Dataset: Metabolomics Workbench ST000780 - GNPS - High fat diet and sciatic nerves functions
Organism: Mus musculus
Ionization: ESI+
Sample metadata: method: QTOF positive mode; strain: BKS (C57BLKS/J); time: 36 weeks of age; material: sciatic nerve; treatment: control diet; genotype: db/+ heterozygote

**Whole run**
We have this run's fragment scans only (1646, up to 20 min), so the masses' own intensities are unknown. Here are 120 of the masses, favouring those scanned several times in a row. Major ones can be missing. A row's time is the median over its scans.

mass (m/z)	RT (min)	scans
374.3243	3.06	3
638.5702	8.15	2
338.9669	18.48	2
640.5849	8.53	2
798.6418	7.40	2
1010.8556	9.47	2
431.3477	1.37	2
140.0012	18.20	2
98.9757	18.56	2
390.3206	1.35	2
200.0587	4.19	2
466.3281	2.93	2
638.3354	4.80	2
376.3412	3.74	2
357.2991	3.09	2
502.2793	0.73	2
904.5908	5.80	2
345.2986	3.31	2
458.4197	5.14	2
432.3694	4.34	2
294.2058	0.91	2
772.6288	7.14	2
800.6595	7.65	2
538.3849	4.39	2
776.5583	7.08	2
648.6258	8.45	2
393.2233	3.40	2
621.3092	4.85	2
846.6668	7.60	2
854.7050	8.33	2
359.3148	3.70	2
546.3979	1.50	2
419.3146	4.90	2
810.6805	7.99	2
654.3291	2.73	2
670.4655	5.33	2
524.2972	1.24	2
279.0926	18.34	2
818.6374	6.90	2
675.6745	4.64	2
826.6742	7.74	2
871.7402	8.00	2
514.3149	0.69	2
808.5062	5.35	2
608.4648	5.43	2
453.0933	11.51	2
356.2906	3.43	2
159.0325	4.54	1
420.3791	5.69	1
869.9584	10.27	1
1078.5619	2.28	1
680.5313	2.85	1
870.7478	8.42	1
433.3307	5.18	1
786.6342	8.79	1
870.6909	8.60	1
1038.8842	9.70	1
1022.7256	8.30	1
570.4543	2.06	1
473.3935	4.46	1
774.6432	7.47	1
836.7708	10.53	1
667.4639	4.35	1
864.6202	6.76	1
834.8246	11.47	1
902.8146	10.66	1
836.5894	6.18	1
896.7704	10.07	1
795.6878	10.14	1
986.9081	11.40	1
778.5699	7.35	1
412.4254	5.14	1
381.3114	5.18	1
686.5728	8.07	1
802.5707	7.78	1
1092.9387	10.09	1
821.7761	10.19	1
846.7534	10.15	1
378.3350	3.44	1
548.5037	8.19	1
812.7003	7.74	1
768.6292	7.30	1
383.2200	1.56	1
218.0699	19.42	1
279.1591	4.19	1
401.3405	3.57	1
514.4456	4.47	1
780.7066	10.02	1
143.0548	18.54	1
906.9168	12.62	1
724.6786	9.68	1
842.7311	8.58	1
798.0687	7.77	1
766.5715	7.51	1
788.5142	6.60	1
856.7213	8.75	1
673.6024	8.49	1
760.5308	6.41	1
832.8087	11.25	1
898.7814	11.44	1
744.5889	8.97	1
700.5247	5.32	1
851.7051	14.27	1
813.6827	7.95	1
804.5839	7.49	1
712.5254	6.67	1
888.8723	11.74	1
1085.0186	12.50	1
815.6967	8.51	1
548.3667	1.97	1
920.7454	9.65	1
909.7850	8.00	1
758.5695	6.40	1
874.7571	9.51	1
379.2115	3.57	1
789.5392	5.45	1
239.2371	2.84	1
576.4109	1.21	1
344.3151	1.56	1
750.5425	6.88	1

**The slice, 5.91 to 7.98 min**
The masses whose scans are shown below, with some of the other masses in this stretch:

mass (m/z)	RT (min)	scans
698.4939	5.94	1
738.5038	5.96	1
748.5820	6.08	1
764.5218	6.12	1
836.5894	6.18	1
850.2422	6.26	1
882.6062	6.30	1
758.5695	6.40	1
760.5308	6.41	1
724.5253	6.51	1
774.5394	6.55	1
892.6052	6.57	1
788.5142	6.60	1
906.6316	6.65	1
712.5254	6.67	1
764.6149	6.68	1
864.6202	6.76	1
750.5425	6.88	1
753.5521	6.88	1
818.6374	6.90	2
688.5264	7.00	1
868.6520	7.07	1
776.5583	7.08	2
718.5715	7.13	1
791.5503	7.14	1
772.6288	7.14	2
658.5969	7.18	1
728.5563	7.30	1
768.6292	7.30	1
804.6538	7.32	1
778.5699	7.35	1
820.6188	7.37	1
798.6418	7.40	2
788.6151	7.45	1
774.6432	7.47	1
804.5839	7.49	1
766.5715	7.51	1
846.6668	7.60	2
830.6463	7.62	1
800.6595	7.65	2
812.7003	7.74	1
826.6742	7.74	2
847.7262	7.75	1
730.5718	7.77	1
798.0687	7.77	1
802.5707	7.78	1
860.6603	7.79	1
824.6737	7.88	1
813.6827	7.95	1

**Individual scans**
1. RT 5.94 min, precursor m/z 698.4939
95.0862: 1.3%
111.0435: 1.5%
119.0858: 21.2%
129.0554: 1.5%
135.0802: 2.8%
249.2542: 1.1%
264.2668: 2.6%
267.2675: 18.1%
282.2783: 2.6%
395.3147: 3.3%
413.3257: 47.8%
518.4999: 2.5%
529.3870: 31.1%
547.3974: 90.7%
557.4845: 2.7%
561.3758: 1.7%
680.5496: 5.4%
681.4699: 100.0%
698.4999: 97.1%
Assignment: Tentative composition C42H68NO7+.
Possible structures for C42H64O7 [M+NH4]+ (probability):
- CCCCCCCCCCCCCCCCCC(=O)OCC(O)C1OC(c2ccc(C)c(C)c2)OC2COC(c3ccc(C)c(C)c3)OC21 0.23
- not listed 0.77
Peak assignments:
- m/z 119.0858 C9H11+
- m/z 267.2675 C18H35O+
- m/z 413.3257 C24H45O5+
- m/z 529.3870 C33H53O5+ (loss of C9H15NO2)
- m/z 547.3974 C33H55O6+ (loss of C9H13NO)
- m/z 681.4699 C42H65O7+ (loss of NH3)
- m/z 698.4999 C42H68NO7+ precursor

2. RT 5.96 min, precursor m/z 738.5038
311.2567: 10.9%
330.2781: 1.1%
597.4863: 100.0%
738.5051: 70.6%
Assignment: Composition C41H73NO8P+; not identified further.

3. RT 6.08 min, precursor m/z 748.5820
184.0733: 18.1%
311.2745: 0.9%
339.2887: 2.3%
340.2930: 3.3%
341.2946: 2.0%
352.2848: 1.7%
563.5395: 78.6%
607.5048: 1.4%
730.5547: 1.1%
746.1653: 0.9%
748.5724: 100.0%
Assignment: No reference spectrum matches. Candidate ion formulas, none certain: C41H83NO8P+ 0.79. If right, neutral C41H82NO8P, [M+H]+. If C41H83NO8P+: fragment formulas: 563.5395 C37H71O3+, 184.0733 C5H15NO4P+.

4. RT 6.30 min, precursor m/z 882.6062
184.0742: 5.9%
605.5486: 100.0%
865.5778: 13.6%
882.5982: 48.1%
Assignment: C45H89NO13P+; most likely C45H85O13P as [M+NH4]+. No structure assigned. Class: Glycerophospholipids. This scan alone may not settle the call.
Peak assignments:
- m/z 184.0742 C5H15NO4P+
- m/z 605.5486 C39H73O4+
- m/z 865.5778 C45H86O13P+ (loss of NH3)
- m/z 882.5982 C45H89NO13P+ precursor

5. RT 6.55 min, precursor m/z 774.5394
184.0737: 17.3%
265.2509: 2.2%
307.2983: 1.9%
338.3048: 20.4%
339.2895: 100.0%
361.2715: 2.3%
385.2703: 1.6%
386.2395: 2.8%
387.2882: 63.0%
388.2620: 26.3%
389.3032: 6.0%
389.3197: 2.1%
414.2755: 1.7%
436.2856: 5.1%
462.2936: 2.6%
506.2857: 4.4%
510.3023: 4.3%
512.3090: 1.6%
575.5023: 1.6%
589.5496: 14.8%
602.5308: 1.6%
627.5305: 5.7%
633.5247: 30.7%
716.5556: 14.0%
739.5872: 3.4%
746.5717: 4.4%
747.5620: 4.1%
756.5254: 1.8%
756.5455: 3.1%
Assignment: Composition C45H77NO7P+; not identified further. Class: Glycerophospholipids. This scan alone may not settle the call.
Peak assignments:
- m/z 184.0737 C5H15NO4P+
- m/z 338.3048 C21H40NO2+
- m/z 339.2895 C21H39O3+
- m/z 387.2882 C25H39O3+
- m/z 633.5247 C43H69O3+ (loss of C2H8NO4P)

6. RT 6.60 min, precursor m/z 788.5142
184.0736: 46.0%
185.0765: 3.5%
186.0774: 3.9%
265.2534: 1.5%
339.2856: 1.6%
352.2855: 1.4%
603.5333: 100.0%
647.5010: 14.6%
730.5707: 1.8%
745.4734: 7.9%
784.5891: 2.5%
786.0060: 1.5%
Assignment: Tentative composition C43H76NNaO8P+.
Peak assignments:
- m/z 647.5010 C41H68NaO4+ (loss of C2H8NO4P)

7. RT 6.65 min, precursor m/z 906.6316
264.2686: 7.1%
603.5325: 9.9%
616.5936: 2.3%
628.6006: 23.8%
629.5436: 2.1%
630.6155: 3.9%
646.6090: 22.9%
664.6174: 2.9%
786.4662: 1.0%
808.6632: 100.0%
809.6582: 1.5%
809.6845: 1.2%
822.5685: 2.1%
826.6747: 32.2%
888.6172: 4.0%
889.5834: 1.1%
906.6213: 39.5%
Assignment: Composition C48H92NO12S+; not identified further.

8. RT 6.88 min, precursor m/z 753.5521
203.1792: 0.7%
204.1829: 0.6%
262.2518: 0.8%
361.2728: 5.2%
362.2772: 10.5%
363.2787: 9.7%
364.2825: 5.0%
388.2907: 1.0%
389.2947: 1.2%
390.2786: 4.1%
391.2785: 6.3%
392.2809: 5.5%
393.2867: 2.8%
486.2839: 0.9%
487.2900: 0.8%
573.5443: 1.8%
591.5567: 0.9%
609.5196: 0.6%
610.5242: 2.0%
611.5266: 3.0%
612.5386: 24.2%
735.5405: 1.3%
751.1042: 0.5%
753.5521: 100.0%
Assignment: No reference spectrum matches. Candidate ion formulas, none certain: C42H78N2O7P+ 0.40. Mass differences fit C2H8NO4P to 612.5386.

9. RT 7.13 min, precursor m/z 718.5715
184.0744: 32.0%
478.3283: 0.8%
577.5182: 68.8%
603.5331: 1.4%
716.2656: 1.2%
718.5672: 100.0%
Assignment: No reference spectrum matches. Candidate ion formulas, none certain: C40H81NO7P+ 0.72; C42H76N3O6+ 0.11. If right, neutral C40H80NO7P, [M+H]+. If C40H81NO7P+: fragments: 577.5182 C37H69O4+, 184.0744 C5H15NO4P+.

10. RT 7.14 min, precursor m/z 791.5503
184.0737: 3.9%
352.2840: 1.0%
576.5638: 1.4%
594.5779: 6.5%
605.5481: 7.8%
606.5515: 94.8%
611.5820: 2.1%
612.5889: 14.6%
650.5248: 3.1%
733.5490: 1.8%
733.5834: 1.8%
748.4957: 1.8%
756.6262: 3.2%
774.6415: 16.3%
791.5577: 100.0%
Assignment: Tentative composition C44H81NaO8P+. Another ion of the same compound would help confirm this.
Peak assignments:
- m/z 612.5889 C42H76O2+•
- m/z 791.5577 C44H81NaO8P+ precursor

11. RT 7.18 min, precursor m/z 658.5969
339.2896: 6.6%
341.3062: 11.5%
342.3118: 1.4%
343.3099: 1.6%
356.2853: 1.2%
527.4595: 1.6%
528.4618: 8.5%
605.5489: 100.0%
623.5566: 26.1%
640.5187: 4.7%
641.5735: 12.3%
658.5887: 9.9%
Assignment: Tentative composition C39H80NO6+.
Peak assignments:
- m/z 339.2896 C21H39O3+
- m/z 341.3062 C21H41O3+
- m/z 528.4618 C31H62NO5+ (loss of C8H18O)
- m/z 605.5489 C39H73O4+ (loss of 2 H2O + NH3)
- m/z 641.5735 C39H77O6+ (loss of NH3)

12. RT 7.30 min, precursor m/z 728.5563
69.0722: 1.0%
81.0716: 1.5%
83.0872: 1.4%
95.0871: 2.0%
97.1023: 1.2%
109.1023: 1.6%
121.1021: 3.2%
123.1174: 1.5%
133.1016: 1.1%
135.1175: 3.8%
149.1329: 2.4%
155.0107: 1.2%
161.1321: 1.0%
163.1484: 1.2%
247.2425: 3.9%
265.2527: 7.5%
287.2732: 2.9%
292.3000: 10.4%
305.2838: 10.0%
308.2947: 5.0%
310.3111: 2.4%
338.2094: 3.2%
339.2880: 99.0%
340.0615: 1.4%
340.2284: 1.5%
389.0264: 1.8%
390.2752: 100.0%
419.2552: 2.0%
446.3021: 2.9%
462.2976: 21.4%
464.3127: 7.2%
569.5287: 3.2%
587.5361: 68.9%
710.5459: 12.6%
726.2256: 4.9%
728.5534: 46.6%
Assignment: C41H79NO7P+; most likely C41H78NO7P as [M+H]+. No structure assigned. Class: Glycerophospholipids.
Peak assignments:
- m/z 265.2527 C18H33O+
- m/z 292.3000 C20H38N+
- m/z 305.2838 C21H37O+
- m/z 308.2947 C20H38NO+
- m/z 339.2880 C21H39O3+
- m/z 390.2752 C20H41NO4P+
- m/z 462.2976 C23H45NO6P+
- m/z 464.3127 C23H47NO6P+
- m/z 710.5459 C41H77NO6P+ (loss of H2O)
- m/z 728.5534 C41H79NO7P+ precursor

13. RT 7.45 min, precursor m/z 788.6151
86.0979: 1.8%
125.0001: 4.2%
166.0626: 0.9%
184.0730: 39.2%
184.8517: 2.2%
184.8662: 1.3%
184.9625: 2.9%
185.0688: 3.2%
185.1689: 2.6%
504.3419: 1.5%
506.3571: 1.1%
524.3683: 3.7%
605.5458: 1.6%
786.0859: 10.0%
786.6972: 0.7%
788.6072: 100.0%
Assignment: [M+H]+ of PC 36:1, C44H86NO8P (rule-based lipid annotation). Sum composition; the individual chains are not resolved.
Peak assignments:
- m/z 125.0001 C2H6O4P+
- m/z 184.0730 C5H15NO4P+

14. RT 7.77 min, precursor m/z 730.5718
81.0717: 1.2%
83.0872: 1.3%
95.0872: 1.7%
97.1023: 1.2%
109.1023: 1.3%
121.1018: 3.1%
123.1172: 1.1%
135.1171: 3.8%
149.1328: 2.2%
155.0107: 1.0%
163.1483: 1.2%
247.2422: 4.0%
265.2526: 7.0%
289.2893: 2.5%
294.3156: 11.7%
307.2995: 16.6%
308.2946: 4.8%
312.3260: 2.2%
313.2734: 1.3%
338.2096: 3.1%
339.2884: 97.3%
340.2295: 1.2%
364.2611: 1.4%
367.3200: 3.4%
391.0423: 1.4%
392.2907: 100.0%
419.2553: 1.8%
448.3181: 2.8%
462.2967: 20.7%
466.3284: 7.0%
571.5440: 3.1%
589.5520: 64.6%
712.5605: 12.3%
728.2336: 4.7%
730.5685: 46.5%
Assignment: C41H81NO7P+; most likely C41H80NO7P as [M+H]+. No structure assigned. Class: Glycerophospholipids.
Peak assignments:
- m/z 265.2526 C18H33O+
- m/z 294.3156 C20H40N+
- m/z 307.2995 C21H39O+
- m/z 308.2946 C20H38NO+
- m/z 339.2884 C21H39O3+
- m/z 392.2907 C20H43NO4P+
- m/z 462.2967 C23H45NO6P+
- m/z 466.3284 C23H49NO6P+
- m/z 730.5685 C41H81NO7P+ precursor

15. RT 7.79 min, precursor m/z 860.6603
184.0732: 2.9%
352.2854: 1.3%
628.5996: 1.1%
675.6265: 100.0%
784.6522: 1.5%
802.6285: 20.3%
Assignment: Tentative composition C49H91NNaO9+. Another ion of the same compound would help confirm this.

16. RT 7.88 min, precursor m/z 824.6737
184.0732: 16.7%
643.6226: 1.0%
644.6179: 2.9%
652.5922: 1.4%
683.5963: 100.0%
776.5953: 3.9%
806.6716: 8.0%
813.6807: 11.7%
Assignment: Tentative composition C49H92NO8+. The selected precursor is its M+2 isotope peak.

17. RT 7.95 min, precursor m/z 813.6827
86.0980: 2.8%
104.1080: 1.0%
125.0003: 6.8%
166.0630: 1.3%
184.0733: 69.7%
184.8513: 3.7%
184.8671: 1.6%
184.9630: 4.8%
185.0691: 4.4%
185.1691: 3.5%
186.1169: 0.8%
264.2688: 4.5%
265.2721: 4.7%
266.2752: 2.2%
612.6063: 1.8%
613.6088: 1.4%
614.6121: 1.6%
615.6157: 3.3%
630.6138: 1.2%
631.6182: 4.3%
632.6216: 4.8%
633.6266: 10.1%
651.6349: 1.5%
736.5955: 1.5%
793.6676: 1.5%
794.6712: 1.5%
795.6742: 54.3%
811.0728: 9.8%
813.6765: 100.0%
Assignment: Level 3: SM 42:2;O2 | C47H93N2O6P | [M+H]+.
Peak assignments:
- m/z 125.0003 C2H6O4P+
- m/z 184.0733 C5H15NO4P+
- m/z 185.0691 C4H14N2O4P+
- m/z 264.2688 C18H34N+
- m/z 633.6266 C41H81N2O2+ (loss of C6H13O4P)
- m/z 795.6742 C47H92N2O5P+ (loss of H2O)
- m/z 813.6765 C47H94N2O6P+ precursor

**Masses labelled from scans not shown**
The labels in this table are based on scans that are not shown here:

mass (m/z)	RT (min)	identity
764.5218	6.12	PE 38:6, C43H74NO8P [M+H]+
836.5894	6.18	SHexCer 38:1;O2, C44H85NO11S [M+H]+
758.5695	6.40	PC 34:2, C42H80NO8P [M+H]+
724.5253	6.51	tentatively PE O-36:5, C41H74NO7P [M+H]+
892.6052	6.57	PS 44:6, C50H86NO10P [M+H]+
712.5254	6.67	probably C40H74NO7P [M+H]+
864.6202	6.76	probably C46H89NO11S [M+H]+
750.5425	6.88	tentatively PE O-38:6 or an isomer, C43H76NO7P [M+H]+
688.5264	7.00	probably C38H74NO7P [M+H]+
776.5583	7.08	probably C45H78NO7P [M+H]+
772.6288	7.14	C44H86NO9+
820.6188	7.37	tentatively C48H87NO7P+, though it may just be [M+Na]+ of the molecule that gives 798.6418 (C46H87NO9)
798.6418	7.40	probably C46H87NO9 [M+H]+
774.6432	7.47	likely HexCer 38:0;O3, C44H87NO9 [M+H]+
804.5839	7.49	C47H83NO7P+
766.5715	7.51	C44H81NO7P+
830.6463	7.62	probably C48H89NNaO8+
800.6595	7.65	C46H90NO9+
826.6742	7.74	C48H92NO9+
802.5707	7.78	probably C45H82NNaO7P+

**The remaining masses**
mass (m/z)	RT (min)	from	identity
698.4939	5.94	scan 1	tentatively C42H68NO7+
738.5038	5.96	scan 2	probably C41H73NO8P+
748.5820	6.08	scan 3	no label
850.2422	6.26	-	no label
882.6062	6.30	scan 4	probably C45H85O13P [M+NH4]+
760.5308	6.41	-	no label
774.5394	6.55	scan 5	probably C45H77NO7P+
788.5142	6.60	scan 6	tentatively C43H76NNaO8P+
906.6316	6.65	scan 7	probably C48H92NO12S+
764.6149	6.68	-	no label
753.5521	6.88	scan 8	no label
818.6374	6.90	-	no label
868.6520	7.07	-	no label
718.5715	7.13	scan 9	no label
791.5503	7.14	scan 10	tentatively C44H81NaO8P+
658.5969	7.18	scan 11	tentatively C39H80NO6+
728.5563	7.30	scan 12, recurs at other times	probably C41H78NO7P [M+H]+ (perhaps background, or a peak's tail)
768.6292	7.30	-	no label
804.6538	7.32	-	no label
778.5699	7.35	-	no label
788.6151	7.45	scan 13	PC 36:1, C44H86NO8P [M+H]+
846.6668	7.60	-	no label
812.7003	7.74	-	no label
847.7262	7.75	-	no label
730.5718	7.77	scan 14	probably C41H80NO7P [M+H]+
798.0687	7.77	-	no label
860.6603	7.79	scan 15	tentatively C49H91NNaO9+
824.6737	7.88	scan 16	perhaps an isotope peak of C49H92NO8+
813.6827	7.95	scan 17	SM 42:2;O2, C47H93N2O6P [M+H]+